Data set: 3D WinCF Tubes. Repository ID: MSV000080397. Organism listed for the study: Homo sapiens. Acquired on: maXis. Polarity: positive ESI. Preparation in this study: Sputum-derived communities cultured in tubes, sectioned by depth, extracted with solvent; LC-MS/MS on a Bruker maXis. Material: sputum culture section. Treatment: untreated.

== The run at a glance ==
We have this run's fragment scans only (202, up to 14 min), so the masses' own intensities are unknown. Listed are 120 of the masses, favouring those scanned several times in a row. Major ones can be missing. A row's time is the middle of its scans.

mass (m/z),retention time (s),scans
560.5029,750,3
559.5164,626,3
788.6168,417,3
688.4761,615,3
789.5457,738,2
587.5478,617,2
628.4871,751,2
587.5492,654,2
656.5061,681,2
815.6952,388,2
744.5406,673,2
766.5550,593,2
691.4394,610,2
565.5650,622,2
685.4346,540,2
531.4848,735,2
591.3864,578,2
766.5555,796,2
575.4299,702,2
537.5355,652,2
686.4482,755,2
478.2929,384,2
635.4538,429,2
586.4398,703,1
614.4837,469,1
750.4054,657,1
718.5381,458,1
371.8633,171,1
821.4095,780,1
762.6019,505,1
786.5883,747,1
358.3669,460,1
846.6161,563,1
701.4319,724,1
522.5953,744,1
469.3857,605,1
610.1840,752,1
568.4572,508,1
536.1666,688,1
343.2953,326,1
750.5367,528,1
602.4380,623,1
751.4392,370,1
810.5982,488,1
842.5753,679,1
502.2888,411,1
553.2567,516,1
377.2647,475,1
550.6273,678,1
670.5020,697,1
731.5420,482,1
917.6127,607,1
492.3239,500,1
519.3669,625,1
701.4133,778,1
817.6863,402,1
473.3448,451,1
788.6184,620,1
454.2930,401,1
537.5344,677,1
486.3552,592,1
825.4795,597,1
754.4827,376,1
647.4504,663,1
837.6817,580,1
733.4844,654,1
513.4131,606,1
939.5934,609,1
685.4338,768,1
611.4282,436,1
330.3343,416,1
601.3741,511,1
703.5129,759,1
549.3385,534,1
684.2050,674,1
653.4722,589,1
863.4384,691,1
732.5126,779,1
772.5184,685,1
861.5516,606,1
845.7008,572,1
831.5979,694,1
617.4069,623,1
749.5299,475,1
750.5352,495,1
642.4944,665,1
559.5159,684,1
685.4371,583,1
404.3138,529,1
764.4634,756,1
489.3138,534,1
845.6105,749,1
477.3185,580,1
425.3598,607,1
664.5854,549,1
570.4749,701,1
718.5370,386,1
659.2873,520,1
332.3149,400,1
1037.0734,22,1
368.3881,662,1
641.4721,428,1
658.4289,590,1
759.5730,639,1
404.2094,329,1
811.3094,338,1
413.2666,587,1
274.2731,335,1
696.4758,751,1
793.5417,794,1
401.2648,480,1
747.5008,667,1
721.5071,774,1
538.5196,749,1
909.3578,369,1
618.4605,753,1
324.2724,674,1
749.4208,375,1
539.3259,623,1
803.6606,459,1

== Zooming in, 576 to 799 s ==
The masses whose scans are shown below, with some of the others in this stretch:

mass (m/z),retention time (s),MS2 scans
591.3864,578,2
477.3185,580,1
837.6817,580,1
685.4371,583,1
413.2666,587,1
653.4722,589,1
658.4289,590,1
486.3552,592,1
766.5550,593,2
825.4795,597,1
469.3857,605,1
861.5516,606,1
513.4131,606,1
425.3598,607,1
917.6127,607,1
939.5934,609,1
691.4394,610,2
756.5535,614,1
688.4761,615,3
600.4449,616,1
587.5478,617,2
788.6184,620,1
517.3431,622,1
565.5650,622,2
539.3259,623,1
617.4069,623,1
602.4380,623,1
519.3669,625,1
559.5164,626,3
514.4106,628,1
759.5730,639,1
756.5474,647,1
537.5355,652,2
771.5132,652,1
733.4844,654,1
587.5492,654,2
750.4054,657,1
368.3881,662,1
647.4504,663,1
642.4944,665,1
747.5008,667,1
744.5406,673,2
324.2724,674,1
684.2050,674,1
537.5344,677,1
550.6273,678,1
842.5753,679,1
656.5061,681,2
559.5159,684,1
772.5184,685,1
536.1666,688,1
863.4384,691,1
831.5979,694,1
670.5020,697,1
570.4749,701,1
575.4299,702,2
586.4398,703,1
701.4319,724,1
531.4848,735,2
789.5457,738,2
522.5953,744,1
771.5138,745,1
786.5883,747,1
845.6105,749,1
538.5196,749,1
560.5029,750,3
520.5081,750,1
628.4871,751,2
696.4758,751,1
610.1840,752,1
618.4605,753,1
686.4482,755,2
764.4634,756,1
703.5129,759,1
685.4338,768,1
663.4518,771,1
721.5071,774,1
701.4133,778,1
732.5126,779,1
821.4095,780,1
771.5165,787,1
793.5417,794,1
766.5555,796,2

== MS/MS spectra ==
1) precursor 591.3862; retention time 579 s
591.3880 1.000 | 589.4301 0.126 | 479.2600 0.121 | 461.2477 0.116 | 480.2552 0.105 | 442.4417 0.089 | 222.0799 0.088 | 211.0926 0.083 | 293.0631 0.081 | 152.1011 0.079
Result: Ion formula probably C34H55O8+. A better scan would help confirm this.

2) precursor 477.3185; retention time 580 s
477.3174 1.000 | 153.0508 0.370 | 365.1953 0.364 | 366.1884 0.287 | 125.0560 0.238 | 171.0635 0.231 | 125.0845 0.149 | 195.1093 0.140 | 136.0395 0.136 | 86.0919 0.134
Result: Ion formula probably C26H46NaO6+. A better scan would help confirm this.

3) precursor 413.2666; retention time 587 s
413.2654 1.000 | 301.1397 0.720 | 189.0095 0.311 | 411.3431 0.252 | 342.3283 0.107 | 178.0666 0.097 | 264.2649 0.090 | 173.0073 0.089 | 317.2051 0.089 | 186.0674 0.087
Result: Tentatively Dioctyl Phthalate, CCCCCCCCOC(=O)c1ccccc1C(=O)OCCCCCCCC or a related isomer (C24H38O4, [M+Na]+).

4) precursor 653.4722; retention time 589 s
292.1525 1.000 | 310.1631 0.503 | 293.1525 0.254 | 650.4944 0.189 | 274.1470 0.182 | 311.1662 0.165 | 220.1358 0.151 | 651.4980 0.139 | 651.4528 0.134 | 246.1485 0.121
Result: Ion formula probably C36H65N2O8+. A better scan would help confirm this. Confidence 0.69.
Peak formulas, by exact mass: m/z 246.1485 C15H20NO2+; m/z 292.1525 C16H22NO4+; m/z 293.1525 C20H21O2+; m/z 310.1631 C16H24NO5+

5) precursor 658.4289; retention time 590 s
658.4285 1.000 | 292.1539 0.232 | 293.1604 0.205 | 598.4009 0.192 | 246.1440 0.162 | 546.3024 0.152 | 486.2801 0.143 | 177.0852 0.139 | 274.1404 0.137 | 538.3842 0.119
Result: Ion formula probably C36H61NNaO8+. This ion alone may not settle the call. Confidence 0.66.
Peak formulas, by exact mass: m/z 246.1440 C13H21NNaO2+; m/z 274.1404 C14H21NNaO3+; m/z 292.1539 C16H22NO4+; m/z 293.1604 C13H25O7+; m/z 486.2801 C26H41NNaO6+ loss of C10H20O2; m/z 546.3024 C28H45NNaO8+ loss of C8H16; m/z 598.4009 C34H57NNaO6+ loss of C2H4O2; m/z 658.4285 C36H61NNaO8+ (precursor)

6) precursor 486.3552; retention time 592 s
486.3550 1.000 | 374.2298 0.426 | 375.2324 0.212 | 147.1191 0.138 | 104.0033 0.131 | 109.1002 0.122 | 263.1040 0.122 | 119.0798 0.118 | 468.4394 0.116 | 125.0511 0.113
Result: Ion formula probably C28H49NNaO4+. This ion alone may not settle the call.

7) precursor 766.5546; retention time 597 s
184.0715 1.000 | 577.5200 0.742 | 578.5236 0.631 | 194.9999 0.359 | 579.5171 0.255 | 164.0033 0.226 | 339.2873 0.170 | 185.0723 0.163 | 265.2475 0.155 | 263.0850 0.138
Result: Ion formula probably C40H81NO10P+. A better scan would help confirm this. Confidence 0.53.
Peak formulas, by exact mass: m/z 339.2873 C21H39O3+; m/z 577.5200 C37H69O4+; m/z 578.5236 C33H73NO4P+ loss of C7H8O6

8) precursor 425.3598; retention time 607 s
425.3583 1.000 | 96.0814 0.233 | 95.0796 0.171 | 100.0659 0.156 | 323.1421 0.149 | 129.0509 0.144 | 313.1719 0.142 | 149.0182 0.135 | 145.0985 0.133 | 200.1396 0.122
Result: Low-mass fragments fit 96.0814 C6H10N+.

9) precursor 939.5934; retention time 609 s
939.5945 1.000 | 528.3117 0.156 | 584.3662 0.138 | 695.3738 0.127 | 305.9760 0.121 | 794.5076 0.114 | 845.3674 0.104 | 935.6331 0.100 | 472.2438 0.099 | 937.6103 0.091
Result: Ion formula probably C56H84NaO10+. This ion alone may not settle the call. Confidence 0.78.

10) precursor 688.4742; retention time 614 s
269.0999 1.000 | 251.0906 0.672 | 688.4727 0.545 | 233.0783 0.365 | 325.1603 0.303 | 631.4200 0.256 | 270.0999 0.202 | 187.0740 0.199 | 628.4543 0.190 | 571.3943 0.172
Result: Mass differences fit C2H4O2 to 628.4543.

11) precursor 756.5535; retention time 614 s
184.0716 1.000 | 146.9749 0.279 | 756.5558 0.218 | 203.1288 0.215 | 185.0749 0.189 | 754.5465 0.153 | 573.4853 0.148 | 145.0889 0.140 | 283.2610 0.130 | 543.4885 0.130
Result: Lipid: PC 34:3 (C42H78NO8P, [M+H]+).
Peak formulas, by exact mass: m/z 203.1288 C10H19O4+; m/z 283.2610 C18H35O2+; m/z 573.4853 C37H65O4+ loss of C5H14NO4P; m/z 756.5558 C42H79NO8P+ (precursor)

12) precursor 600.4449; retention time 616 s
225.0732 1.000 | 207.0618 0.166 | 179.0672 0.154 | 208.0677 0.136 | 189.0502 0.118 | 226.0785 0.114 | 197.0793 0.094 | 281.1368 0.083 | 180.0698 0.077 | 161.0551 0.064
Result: Likely formula C33H58O8 ([M+NH4]+, ion C33H62NO8+). A better scan would help confirm this. Confidence 0.77.
Peak formulas, by exact mass: m/z 197.0793 C10H13O4+; m/z 225.0732 C11H13O5+; m/z 281.1368 C15H21O5+

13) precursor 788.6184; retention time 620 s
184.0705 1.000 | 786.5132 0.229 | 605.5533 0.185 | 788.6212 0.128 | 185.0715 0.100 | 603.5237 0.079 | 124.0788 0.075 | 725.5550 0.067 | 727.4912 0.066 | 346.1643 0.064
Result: Ion formula probably C44H87NO8P+.

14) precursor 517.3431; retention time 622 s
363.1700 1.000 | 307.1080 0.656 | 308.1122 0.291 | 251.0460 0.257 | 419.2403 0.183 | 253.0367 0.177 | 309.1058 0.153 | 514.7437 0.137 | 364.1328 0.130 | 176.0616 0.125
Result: Ion formula C31H50O4P+; adduct and structure open. A better scan would help confirm this.

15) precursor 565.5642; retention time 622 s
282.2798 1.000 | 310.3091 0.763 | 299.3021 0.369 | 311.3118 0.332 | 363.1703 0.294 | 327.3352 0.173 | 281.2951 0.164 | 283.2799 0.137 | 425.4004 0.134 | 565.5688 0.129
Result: Tentatively N-[2-(hexadecanoylamino)ethyl]octadecanamide, CCCCCCCCCCCCCCCCCC(=O)NCCNC(=O)CCCCCCCCCCCCCCC or a related isomer (C36H72N2O2, [M+H]+). A better scan would help confirm this. Confidence 0.69.
Peak formulas, by exact mass: m/z 281.2951 C18H37N2+; m/z 282.2798 C18H36NO+; m/z 299.3021 C18H39N2O+; m/z 310.3091 C20H40NO+; m/z 327.3352 C20H43N2O+; m/z 565.5688 C36H73N2O2+ (precursor)

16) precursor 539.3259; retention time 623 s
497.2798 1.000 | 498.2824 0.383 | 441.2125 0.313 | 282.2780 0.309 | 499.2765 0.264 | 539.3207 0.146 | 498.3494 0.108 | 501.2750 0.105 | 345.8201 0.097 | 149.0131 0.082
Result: Ion formula probably C31H49NaO4P+. This ion alone may not settle the call. Confidence 0.74.
Peak formulas, by exact mass: m/z 441.2125 C24H35NaO4P+ loss of C7H14; m/z 497.2798 C28H43NaO4P+ loss of C3H6; m/z 539.3207 C31H49NaO4P+ (precursor)

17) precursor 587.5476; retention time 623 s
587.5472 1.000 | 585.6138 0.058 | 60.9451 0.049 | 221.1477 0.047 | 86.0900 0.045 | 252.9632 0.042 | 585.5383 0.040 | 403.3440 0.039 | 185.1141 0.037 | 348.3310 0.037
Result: Ion formula C36H72N2NaO2+; adduct and structure open. This ion alone may not settle the call.

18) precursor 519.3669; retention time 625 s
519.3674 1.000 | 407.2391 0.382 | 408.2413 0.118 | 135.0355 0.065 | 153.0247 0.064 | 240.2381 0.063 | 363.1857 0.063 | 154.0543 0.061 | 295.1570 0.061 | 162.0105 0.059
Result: Ion formula probably C29H52NaO6+. A better scan would help confirm this.

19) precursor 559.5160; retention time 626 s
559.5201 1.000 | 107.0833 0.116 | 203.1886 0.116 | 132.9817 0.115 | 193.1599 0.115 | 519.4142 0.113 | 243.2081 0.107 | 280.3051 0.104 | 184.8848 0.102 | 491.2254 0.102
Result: Ion formula probably C34H68N2NaO2+. This ion alone may not settle the call.

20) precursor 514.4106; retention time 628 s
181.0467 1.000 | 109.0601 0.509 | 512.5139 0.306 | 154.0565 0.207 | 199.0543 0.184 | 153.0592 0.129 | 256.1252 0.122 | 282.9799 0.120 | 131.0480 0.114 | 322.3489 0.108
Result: Ion formula probably C29H56NO6+. A better scan would help confirm this. Some main peaks are unassigned, so the spectrum may be mixed.

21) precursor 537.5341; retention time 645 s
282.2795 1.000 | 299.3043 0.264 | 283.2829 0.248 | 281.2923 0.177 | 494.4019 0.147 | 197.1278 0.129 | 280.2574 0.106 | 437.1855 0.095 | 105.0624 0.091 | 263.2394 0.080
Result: Ion formula probably C34H69N2O2+. Confidence 0.57.
Ranked candidates for C34H68N2O2 [M+H]+: N-[2-(hexadecanoylamino)ethyl]hexadecanamide, CCCCCCCCCCCCCCCC(=O)NCCNC(=O)CCCCCCCCCCCCCCC 38%; other 62%
Peak formulas, by exact mass: m/z 281.2923 C18H37N2+; m/z 282.2795 C18H36NO+; m/z 299.3043 C18H39N2O+

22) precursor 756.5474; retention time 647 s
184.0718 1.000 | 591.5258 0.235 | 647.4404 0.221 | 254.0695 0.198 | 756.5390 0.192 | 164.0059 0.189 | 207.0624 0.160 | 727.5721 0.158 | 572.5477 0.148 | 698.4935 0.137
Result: A weak lead: PC 34:3, C42H78NO8P, [M+H]+. A better scan would help confirm this. Confidence 0.68.

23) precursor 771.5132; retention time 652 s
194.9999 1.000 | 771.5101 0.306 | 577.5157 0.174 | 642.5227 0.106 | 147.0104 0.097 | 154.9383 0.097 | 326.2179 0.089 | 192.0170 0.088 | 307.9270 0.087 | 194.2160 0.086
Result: Likely formula C40H77O10P ([M+Na]+, ion C40H77NaO10P+). Confidence 0.74.
Peak formulas, by exact mass: m/z 154.9383 CO7P+; m/z 771.5101 C40H77NaO10P+ (precursor)

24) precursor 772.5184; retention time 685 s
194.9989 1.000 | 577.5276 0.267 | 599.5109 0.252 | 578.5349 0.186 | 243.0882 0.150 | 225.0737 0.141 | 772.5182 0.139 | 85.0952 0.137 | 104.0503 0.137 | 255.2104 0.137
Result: Low-mass fragments fit 104.0503 C7H6N+.

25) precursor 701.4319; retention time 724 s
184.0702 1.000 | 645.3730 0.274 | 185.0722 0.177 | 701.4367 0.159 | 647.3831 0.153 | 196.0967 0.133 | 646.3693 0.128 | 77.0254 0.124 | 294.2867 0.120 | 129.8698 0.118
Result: No confident match or formula.

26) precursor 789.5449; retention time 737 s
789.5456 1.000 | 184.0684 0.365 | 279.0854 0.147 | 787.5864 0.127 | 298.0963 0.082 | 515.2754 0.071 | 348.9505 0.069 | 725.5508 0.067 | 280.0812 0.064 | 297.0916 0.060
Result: Ion formula probably C46H78O8P+. This ion alone may not settle the call.

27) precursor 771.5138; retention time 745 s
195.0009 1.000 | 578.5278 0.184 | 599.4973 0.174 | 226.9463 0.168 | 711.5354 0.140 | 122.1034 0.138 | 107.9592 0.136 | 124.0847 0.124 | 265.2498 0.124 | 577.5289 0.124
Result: Ion formula probably C40H77NaO10P+.
Peak formulas, by exact mass: m/z 195.0009 C3H9NaO6P+

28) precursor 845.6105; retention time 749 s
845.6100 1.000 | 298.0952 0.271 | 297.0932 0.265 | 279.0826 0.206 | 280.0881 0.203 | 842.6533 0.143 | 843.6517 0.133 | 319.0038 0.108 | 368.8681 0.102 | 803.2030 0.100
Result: Ion formula probably C48H86NaO10+. This ion alone may not settle the call.

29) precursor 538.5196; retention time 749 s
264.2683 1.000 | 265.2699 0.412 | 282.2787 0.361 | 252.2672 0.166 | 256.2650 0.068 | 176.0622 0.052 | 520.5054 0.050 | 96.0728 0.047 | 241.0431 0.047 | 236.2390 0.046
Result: [M+H]+ of Cer 18:1;O2/16:0, C34H67NO3 (rule-based lipid annotation). Double-bond positions are not determined.
Peak formulas, by exact mass: m/z 252.2672 C17H34N+; m/z 264.2683 C18H34N+; m/z 282.2787 C18H36NO+; m/z 520.5054 C34H66NO2+ loss of H2O

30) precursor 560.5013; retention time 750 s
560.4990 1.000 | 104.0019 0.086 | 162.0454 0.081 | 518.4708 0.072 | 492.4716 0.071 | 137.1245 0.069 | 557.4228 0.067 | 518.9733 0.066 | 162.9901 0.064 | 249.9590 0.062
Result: Appears at about the same time as scan 29, and together they fit one molecule, C34H67NO3, as [M+H]+ there and [M+Na]+ here. So this ion is probably C34H67NNaO3+.

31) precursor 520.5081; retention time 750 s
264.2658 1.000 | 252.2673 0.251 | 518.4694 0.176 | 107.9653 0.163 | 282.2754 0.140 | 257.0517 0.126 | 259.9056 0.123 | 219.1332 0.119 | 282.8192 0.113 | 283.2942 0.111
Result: Comes out with scan 29, and together they fit one molecule, C34H67NO3, as [M+H]+ there and [M+H-H2O]+ here. [M+H-H2O]+ of Cer 18:1;O2/16:0, C34H67NO3 (rule-based lipid annotation).
Peak formulas, by exact mass: m/z 252.2673 C17H34N+; m/z 264.2658 C18H34N+

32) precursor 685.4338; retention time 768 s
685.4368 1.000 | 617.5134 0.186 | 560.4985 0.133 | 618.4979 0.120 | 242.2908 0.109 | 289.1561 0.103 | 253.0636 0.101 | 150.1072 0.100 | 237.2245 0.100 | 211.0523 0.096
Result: Ion formula C42H63NaO4P+; adduct and structure open. This ion alone may not settle the call.

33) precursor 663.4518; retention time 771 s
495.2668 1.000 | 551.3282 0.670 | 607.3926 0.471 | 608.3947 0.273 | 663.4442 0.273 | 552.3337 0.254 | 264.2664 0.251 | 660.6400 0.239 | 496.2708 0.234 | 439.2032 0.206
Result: Likely formula C42H63O4P ([M+H]+, ion C42H64O4P+).

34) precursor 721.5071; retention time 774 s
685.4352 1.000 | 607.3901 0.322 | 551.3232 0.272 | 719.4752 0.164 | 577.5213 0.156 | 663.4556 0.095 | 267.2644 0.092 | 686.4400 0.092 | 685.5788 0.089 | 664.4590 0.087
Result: Ion formula probably C44H70N2O4P+. This ion alone may not settle the call. Some main peaks are unassigned, so the spectrum may be mixed.

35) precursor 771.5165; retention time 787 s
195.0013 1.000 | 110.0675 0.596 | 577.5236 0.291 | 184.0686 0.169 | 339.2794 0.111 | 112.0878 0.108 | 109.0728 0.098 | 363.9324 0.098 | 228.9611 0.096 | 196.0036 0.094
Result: Likely formula C40H77O10P ([M+Na]+, ion C40H77NaO10P+). Confidence 0.74. Class: Glycerophospholipids.
Peak formulas, by exact mass: m/z 195.0013 C3H9NaO6P+

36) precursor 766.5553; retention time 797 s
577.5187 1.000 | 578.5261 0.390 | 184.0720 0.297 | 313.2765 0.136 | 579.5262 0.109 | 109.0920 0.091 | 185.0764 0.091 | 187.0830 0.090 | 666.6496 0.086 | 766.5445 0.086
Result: Ion formula probably C40H81NO10P+. Confidence 0.79. Class: Glycerophospholipids.
Peak formulas, by exact mass: m/z 577.5187 C37H69O4+; m/z 578.5261 C33H73NO4P+ loss of C7H8O6

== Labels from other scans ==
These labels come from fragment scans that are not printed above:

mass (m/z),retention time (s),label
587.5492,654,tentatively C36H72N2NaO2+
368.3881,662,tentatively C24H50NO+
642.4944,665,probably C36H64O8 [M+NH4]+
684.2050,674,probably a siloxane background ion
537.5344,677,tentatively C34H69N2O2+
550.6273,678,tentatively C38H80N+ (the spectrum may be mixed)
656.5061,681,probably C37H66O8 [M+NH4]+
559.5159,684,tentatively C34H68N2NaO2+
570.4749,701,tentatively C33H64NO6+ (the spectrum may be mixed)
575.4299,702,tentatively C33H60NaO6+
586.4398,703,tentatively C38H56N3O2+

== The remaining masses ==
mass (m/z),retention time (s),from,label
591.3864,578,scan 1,tentatively C34H55O8+
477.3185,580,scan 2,tentatively C26H46NaO6+
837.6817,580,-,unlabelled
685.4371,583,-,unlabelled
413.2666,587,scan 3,"tentatively Dioctyl Phthalate or an isomer, C24H38O4 [M+Na]+, usually a lab contaminant"
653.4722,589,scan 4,tentatively C36H65N2O8+
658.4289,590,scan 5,tentatively C36H61NNaO8+
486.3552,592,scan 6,tentatively C28H49NNaO4+
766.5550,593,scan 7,tentatively C40H81NO10P+
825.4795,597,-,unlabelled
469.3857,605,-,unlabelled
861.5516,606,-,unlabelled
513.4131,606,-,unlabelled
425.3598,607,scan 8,unlabelled
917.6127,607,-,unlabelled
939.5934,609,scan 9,tentatively C56H84NaO10+
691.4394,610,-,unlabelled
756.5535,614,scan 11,"PC 34:3, C42H78NO8P [M+H]+"
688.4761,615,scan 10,unlabelled
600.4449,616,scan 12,probably C33H58O8 [M+NH4]+
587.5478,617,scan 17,probably C36H72N2NaO2+
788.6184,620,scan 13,tentatively C44H87NO8P+
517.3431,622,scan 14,probably C31H50O4P+
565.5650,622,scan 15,"tentatively N-[2-(hexadecanoylamino)ethyl]octadecanamide or an isomer, C36H72N2O2 [M+H]+, usually a lab contaminant"
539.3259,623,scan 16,tentatively C31H49NaO4P+
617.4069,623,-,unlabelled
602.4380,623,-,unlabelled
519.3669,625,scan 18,tentatively C29H52NaO6+
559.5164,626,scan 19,tentatively C34H68N2NaO2+
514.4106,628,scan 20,tentatively C29H56NO6+ (the spectrum may be mixed)
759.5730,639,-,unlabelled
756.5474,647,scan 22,"tentatively PC 34:3, C42H78NO8P [M+H]+"
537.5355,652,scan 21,tentatively C34H69N2O2+
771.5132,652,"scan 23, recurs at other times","probably C40H77O10P [M+Na]+ (perhaps background, or a peak's tail)"
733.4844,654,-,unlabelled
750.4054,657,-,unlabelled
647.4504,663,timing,probably [M+Na]+ of the molecule that gives 642.4944 (C36H64O8)
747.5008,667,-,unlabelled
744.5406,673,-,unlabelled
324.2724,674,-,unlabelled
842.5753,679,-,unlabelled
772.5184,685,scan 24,unlabelled
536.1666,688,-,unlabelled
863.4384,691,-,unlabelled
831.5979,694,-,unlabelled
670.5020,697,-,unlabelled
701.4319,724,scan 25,unlabelled
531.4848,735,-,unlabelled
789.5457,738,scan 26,tentatively C46H78O8P+
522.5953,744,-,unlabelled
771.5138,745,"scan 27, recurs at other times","tentatively C40H77NaO10P+ (perhaps background, or a peak's tail)"
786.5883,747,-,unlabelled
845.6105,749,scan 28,tentatively C48H86NaO10+
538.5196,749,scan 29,"Cer 18:1;O2/16:0, C34H67NO3 [M+H]+"
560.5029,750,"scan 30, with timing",probably [M+Na]+ of the molecule that gives 538.5196 (Cer 18:1;O2/16:0)
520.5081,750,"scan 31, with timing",probably [M+H-H2O]+ of the molecule that gives 538.5196 (Cer 18:1;O2/16:0)
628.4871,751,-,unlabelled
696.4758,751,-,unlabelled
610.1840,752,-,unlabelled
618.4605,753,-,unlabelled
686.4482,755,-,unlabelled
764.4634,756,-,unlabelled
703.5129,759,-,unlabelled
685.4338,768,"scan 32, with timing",probably [M+Na]+ of the molecule that gives 663.4518 (C42H63O4P)
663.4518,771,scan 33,probably C42H63O4P [M+H]+
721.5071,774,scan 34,tentatively C44H70N2O4P+ (the spectrum may be mixed)
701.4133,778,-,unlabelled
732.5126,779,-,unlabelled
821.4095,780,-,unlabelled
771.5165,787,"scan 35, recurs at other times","probably C40H77O10P [M+Na]+ (perhaps background, or a peak's tail)"
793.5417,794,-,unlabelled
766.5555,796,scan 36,tentatively C40H81NO10P+

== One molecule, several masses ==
- At 665 s, 2 masses probably come from one molecule, C36H64O8: 642.4944 [M+NH4]+ and 647.4504 [M+Na]+.
- At 749 s, 3 masses probably come from one molecule, Cer 18:1;O2/16:0 (C34H67NO3): 538.5196 [M+H]+, 560.5029 [M+Na]+ and 520.5081 [M+H-H2O]+.
- At 771 s, 2 masses probably come from one molecule, C42H63O4P: 663.4518 [M+H]+ and 685.4338 [M+Na]+.